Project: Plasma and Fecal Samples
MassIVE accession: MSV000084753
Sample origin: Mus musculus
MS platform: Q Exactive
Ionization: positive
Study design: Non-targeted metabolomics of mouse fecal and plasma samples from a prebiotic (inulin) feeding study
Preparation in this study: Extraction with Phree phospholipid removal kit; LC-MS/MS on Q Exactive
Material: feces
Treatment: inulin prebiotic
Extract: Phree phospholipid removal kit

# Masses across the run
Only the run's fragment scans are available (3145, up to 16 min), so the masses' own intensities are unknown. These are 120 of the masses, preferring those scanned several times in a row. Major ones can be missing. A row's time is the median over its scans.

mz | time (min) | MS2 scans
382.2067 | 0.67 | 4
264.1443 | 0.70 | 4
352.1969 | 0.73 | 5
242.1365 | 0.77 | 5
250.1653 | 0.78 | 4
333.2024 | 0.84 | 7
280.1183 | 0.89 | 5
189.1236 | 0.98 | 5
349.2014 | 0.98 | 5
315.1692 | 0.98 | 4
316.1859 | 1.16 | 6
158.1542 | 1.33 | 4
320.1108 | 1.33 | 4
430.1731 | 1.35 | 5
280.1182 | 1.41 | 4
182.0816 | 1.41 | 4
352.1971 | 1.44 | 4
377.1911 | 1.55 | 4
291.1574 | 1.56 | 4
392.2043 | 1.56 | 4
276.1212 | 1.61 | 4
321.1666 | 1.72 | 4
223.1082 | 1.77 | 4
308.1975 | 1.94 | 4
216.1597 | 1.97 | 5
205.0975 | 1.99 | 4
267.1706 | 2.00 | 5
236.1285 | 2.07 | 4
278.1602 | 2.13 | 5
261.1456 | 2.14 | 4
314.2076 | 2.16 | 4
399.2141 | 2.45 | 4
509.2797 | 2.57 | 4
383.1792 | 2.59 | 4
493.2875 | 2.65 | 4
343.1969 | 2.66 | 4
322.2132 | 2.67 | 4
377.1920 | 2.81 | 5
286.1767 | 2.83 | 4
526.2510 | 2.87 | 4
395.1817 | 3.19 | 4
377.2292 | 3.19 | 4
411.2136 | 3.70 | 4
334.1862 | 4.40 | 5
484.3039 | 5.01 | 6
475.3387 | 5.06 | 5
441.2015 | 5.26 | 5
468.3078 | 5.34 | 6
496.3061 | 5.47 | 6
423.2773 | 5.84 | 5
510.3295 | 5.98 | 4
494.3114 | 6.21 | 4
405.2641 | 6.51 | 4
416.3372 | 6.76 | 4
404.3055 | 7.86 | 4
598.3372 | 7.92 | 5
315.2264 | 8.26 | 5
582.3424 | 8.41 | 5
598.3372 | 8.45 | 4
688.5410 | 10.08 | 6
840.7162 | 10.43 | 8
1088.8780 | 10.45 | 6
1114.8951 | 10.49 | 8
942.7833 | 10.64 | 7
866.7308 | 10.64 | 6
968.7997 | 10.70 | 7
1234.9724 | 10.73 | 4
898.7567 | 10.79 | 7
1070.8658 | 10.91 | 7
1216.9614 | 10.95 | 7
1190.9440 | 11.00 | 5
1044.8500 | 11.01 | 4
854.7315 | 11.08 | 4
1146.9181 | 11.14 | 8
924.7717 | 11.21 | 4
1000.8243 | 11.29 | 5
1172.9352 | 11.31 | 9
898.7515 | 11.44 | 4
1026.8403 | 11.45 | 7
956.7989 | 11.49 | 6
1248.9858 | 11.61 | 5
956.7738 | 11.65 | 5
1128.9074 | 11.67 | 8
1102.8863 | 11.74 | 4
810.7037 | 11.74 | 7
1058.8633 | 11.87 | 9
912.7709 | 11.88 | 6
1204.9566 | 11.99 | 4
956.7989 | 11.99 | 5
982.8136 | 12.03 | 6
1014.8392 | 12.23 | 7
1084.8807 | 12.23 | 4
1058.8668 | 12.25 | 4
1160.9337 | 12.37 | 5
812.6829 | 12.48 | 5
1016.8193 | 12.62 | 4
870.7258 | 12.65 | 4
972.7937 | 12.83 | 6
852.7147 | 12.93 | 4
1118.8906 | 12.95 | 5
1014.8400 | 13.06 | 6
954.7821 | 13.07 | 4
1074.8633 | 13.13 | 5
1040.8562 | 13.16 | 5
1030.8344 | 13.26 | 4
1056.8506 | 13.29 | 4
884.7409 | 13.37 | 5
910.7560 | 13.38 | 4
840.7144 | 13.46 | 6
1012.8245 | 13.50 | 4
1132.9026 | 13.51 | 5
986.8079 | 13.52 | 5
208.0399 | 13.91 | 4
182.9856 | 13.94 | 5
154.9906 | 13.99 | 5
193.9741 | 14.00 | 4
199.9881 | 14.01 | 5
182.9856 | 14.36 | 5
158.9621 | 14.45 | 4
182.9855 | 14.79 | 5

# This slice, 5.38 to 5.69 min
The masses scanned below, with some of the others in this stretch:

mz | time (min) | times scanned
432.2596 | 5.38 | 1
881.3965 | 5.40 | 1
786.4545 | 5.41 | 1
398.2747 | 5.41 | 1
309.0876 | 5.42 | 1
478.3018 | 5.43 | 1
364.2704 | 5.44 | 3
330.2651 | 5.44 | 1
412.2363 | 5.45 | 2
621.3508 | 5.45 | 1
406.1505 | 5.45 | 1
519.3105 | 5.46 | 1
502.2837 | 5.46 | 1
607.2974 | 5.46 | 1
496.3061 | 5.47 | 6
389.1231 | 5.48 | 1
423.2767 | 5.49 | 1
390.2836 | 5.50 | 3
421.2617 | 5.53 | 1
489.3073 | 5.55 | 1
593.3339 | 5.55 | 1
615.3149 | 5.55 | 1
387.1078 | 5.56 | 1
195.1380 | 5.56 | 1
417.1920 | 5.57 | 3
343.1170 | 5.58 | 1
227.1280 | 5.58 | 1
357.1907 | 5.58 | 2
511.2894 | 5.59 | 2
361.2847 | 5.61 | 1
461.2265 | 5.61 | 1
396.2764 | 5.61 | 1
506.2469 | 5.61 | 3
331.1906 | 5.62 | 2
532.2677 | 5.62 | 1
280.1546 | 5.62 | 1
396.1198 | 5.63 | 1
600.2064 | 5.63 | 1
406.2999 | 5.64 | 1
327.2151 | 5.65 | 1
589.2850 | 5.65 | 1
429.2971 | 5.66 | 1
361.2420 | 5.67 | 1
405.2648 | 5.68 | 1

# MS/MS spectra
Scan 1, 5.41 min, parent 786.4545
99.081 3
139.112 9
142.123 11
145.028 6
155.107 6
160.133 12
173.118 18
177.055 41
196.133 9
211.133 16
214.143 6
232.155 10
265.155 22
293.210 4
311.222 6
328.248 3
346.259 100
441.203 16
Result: By mass alone: 155.107 C9H15O2+, 142.123 C8H16NO+. No formula scored well. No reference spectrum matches.

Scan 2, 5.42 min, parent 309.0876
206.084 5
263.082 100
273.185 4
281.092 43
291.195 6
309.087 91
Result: Neutral losses: CO to 281.092, CH2O2 to 263.082. [M+H]+ of C17H12N2O4, probably Flazin, O=C(O)c1cc2c([nH]c3ccccc32)c(-c2ccc(CO)o2)n1. (p = 0.75).
Structure candidates for C17H12N2O4 [M+H]+, most likely first: 0.75 Flazin, O=C(O)c1cc2c([nH]c3ccccc32)c(-c2ccc(CO)o2)n1; 0.25 none of these

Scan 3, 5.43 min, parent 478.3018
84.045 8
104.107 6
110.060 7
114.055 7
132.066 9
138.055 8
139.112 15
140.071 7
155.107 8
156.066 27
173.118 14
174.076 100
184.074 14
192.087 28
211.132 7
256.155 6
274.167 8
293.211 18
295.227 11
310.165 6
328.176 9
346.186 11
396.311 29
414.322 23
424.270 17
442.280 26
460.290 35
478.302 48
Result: C23H44NO9+ fits the precursor's mass; [M+H]+ of C23H43NO9. Structure not assigned.

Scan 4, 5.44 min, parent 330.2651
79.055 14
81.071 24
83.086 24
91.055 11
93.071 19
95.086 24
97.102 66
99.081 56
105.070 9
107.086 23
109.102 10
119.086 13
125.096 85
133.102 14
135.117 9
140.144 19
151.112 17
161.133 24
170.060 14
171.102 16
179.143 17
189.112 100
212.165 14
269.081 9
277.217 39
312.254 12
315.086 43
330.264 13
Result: The ion is C18H36NO4+. (p = 0.93)

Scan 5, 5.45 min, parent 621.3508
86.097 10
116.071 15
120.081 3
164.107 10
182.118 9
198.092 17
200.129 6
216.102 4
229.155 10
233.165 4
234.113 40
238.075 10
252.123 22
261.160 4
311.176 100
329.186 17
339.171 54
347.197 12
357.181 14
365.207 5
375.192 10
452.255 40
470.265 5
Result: By mass alone: 116.071 C5H10NO2+, 86.097 C5H12N+. No formula scored well. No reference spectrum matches.

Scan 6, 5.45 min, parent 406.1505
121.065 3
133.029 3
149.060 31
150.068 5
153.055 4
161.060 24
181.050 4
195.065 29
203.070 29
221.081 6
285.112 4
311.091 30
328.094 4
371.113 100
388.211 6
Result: Ion C20H24NO8+, likely [M+NH4]+ of C20H20O8; structure open. (p = 0.98)

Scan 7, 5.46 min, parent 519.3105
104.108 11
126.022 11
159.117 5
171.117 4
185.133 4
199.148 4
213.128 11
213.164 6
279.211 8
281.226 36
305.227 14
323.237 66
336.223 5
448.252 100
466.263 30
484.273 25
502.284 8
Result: Neutral losses: H2O + NH3 to 484.273. Likely CC(CC(=O)NCCS(=O)(=O)O)C1CCC2C3C(O)CC4CC(O)CCC4(C)C3CC(O)C12C or a close isomer (C25H43NO7S, [M+NH4]+). (p = 0.85). Likely class: Steroids and steroid derivatives.
Structure candidates for C25H43NO7S [M+NH4]+, most likely first: 0.47 CC(CC(=O)NCCS(=O)(=O)O)C1CCC2C3C(O)CC4CC(O)CCC4(C)C3CC(O)C12C; 0.12 CC12CCC(O)CC1CC(O)C1C2CC(O)C2(C)C(CCCC(=O)NCCS(=O)(=O)O)CCC12; 0.41 none of these

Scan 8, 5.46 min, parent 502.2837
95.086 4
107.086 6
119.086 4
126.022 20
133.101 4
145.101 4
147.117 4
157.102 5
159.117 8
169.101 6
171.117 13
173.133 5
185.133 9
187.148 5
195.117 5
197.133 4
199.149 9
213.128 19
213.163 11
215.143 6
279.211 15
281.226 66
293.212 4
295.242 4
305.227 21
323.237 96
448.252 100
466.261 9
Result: Appears at about the same time as scan 7, and together they fit one molecule, C25H43NO7S, as [M+NH4]+ there and [M+H]+ here. [M+H]+ of C25H43NO7S; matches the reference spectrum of CC(CC(=O)NCCS(=O)(=O)O)C1CCC2C3C(O)CC4CC(O)CCC4(C)C3CC(O)C12C.

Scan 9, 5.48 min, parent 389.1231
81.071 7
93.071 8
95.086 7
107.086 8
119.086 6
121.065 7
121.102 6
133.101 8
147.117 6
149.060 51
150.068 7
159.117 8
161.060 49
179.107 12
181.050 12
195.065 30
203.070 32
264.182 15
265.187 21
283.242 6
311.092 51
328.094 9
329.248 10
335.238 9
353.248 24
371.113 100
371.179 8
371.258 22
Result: Appears at about the same time as scan 6, and the two masses fit one molecule, C20H20O8, as [M+NH4]+ there and [M+H]+ here. That would make the ion C20H21O8+.

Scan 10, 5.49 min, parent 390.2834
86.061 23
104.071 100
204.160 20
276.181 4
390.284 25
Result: By mass alone: 104.071 C4H10NO2+, 86.061 C4H8NO+. Tentative formulas, best first: C20H40NO6+ 0.46. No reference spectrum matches.

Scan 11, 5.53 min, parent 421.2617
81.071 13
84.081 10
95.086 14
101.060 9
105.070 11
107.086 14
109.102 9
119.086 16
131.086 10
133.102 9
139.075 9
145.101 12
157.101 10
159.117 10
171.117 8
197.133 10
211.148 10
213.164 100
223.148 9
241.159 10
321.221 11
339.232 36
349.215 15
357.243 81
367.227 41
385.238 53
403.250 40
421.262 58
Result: Neutral losses: H2O to 403.250. By mass alone: 145.101 C11H13+, 119.086 C9H11+, 107.086 C8H11+, 95.086 C7H11+, 81.071 C6H9+. Tentative formulas, best first: C25H33N4O2+ 0.13. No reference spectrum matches. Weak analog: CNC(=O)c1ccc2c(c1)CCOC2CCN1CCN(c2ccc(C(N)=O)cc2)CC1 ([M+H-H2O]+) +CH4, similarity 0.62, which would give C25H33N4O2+.

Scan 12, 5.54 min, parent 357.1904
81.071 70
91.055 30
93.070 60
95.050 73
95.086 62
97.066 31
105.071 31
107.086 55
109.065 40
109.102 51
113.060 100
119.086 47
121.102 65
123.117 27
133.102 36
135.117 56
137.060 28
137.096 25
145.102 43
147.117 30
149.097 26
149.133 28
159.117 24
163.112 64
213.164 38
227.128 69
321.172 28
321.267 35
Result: Ion C18H29O7+, likely [M+H]+ of C18H28O7; structure open. A better scan would help confirm this. (p = 0.76)

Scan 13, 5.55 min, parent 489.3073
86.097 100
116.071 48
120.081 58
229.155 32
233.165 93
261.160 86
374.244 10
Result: Ion C26H41N4O5+, likely [M+H]+ of C26H40N4O5; structure open. (p = 0.99). Likely class: Polypeptides.
Structure candidates for C26H40N4O5 [M+H]+, most likely first: 0.09 CCC(C)C(N)C(=O)NC(Cc1ccccc1)C(=O)NC(C(=O)N1CCCC1C(=O)O)C(C)CC (in silico); 0.03 CCC(C)C(N)C(=O)NC(Cc1ccccc1)C(=O)NC(CC(C)C)C(=O)N1CCCC1C(=O)O (in silico); 0.03 CCC(C)C(NC(=O)C(Cc1ccccc1)NC(=O)C(N)CC(C)C)C(=O)N1CCCC1C(=O)O (in silico); 0.85 none of these

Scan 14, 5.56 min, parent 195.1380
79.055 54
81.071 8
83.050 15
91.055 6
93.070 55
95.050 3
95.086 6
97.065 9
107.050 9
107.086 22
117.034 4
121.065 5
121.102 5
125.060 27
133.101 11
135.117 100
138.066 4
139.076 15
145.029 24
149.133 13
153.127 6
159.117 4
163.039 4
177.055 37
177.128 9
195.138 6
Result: The ion is C12H19O2+. (p = 1.00)

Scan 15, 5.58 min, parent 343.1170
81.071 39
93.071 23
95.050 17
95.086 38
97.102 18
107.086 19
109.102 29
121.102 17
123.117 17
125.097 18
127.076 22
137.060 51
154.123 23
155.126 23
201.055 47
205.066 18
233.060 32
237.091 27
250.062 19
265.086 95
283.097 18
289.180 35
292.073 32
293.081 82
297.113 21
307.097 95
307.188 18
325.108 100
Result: Neutral losses: H2O to 325.108, 2 H2O to 307.097, C2H4O2 to 283.097. [M+H]+ of C19H18O6; a weak lead is Decarboxylated 8,5'-diferulic acid, COc1cc(C=Cc2cc(C=CC(=O)O)cc(OC)c2O)ccc1O or something close to it. (p = 0.67).
Structure candidates for C19H18O6 [M+H]+, most likely first: 0.12 Decarboxylated 8,5'-diferulic acid, COc1cc(C=Cc2cc(C=CC(=O)O)cc(OC)c2O)ccc1O; 0.09 COc1cc(C=Cc2cc(O)c(OC)cc2C=CC(=O)O)ccc1O; 0.06 COc1cc(O)c(C=CC(=O)O)c(C=Cc2ccc(OC)c(O)c2)c1; 0.73 none of these

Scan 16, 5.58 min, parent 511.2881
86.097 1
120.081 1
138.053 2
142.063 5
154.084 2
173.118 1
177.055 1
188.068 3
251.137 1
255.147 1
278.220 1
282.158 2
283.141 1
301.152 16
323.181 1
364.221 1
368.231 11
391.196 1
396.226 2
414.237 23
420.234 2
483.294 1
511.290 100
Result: Appears at about the same time as scan 13, and the two masses fit one molecule, C26H40N4O5, as [M+H]+ there and [M+Na]+ here. That would make the ion C26H40N4NaO5+.

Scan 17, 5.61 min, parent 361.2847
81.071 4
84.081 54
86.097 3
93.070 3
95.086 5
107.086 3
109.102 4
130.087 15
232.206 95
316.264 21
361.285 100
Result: The ion is C22H37N2O2+. (p = 0.98) Likely class: Carboxylic acids and derivatives.

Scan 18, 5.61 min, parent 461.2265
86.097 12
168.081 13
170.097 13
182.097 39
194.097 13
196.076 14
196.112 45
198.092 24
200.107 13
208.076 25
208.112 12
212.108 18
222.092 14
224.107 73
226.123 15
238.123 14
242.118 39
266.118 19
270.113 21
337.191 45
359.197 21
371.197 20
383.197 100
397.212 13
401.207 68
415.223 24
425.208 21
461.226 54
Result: Neutral losses: C2H4O2 to 401.207, CH2O2 + H2O to 397.212. By mass alone: 170.097 C12H12N+, 86.097 C5H12N+. Tentative formulas, best first: C24H33N2O7+ 0.44. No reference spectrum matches.

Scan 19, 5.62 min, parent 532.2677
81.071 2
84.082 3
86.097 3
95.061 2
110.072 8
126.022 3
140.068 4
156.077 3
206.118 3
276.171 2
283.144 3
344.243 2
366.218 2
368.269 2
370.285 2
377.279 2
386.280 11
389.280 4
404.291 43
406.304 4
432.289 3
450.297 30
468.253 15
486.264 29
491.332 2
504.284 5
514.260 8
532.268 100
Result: Neutral losses: CH2O2 to 486.264, CH2O2 + H2O to 468.253. By mass alone: 86.097 C5H12N+, 84.082 C5H10N+. Tentative formulas, best first: C24H42N3O8S+ 0.18. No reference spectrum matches.

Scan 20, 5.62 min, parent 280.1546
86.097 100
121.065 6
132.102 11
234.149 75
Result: The ion is C15H22NO4+. (p = 1.00) Likely class: Carboxylic acids and derivatives.

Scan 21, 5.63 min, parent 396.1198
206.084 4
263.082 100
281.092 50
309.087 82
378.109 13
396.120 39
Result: Ion C20H18N3O6+, likely [M+H]+ of C20H17N3O6; structure open. (p = 0.94).
Structure candidates for C20H17N3O6 [M+H]+, most likely first: 0.20 O=C(NC(CO)C(=O)O)c1cc2c([nH]c3ccccc32)c(-c2ccc(CO)o2)n1 (in silico); 0.80 none of these

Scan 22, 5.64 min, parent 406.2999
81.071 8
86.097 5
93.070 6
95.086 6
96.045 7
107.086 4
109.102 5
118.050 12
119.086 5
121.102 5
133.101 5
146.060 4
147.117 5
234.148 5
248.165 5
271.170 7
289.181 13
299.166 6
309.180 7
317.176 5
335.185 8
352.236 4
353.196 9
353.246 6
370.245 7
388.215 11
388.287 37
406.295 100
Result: By mass alone: 118.050 C4H8NO3+, 96.045 C5H6NO+, 95.086 C7H11+, 93.070 C7H9+, 81.071 C6H9+. No formula scored well. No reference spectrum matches.

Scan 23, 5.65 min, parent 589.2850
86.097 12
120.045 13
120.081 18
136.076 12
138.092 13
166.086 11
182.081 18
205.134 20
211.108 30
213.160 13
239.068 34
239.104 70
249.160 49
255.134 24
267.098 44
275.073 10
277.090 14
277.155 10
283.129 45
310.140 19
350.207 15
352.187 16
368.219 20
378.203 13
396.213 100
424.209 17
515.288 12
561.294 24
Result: Best ion formula, uncertain: C29H41N4O9+. (p = 0.50)

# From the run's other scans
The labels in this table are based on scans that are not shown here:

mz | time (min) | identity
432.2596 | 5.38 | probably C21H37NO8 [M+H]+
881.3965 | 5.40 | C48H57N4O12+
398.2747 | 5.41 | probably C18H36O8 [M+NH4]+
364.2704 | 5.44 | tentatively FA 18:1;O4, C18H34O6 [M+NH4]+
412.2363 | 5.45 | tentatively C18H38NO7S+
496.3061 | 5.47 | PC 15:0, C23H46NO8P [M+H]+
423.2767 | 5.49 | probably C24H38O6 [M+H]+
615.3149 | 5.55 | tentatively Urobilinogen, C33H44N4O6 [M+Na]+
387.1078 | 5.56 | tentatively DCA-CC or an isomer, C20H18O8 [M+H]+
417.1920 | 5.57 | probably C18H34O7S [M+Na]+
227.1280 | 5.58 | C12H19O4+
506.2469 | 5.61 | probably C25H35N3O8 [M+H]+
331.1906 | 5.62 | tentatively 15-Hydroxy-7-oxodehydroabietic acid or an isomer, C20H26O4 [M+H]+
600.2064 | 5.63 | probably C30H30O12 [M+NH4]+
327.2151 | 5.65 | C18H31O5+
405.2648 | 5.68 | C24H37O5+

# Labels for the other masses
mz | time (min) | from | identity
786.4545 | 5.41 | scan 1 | no label
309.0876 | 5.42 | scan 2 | likely Flazin, C17H12N2O4 [M+H]+
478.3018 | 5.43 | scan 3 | probably C23H43NO9 [M+H]+
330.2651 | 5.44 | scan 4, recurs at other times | C18H36NO4+ (perhaps background, or a peak's tail)
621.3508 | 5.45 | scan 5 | no label
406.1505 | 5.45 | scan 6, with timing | probably [M+NH4]+ of the molecule that gives 389.1231 (C20H20O8)
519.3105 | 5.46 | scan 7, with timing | probably [M+NH4]+ of the molecule that gives 502.2837 (C25H43NO7S)
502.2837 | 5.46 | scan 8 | putatively CC(CC(=O)NCCS(=O)(=O)O)C1CCC2C3C(O)CC4CC(O)CCC4(C)C3CC(O)C12C, C25H43NO7S [M+H]+
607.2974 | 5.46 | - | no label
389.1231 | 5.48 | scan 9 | probably C20H20O8 [M+H]+
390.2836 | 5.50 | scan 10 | no label
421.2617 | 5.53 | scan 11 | no label
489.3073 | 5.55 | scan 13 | probably C26H40N4O5 [M+H]+
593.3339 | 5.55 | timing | probably [M+H]+ of the molecule that gives 615.3149 (tentatively Urobilinogen)
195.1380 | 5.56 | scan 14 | C12H19O2+
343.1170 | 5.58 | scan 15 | tentatively Decarboxylated 8,5'-diferulic acid or an isomer, C19H18O6 [M+H]+
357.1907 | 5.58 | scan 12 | probably C18H28O7 [M+H]+
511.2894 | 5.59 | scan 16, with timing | probably [M+Na]+ of the molecule that gives 489.3073 (C26H40N4O5)
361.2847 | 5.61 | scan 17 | C22H37N2O2+
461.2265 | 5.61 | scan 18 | no label
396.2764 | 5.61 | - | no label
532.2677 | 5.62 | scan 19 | no label
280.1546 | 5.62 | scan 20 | C15H22NO4+
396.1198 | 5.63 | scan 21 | probably C20H17N3O6 [M+H]+
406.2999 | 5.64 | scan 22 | no label
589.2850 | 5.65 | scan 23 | tentatively C29H41N4O9+
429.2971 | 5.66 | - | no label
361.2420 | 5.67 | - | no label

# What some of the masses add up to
- At 5.46 min, 2 masses probably come from one molecule, putatively CC(CC(=O)NCCS(=O)(=O)O)C1CCC2C3C(O)CC4CC(O)CCC4(C)C3CC(O)C12C (C25H43NO7S): 502.2837 [M+H]+ and 519.3105 [M+NH4]+.
- At 5.48 min, 2 masses probably come from one molecule, C20H20O8: 389.1231 [M+H]+ and 406.1505 [M+NH4]+.
- At 5.55 min, 2 masses probably come from one molecule, C26H40N4O5: 489.3073 [M+H]+ and 511.2894 [M+Na]+.
- At 5.55 min, 2 masses probably come from one molecule, tentatively Urobilinogen (C33H44N4O6): 615.3149 [M+Na]+ and 593.3339 [M+H]+.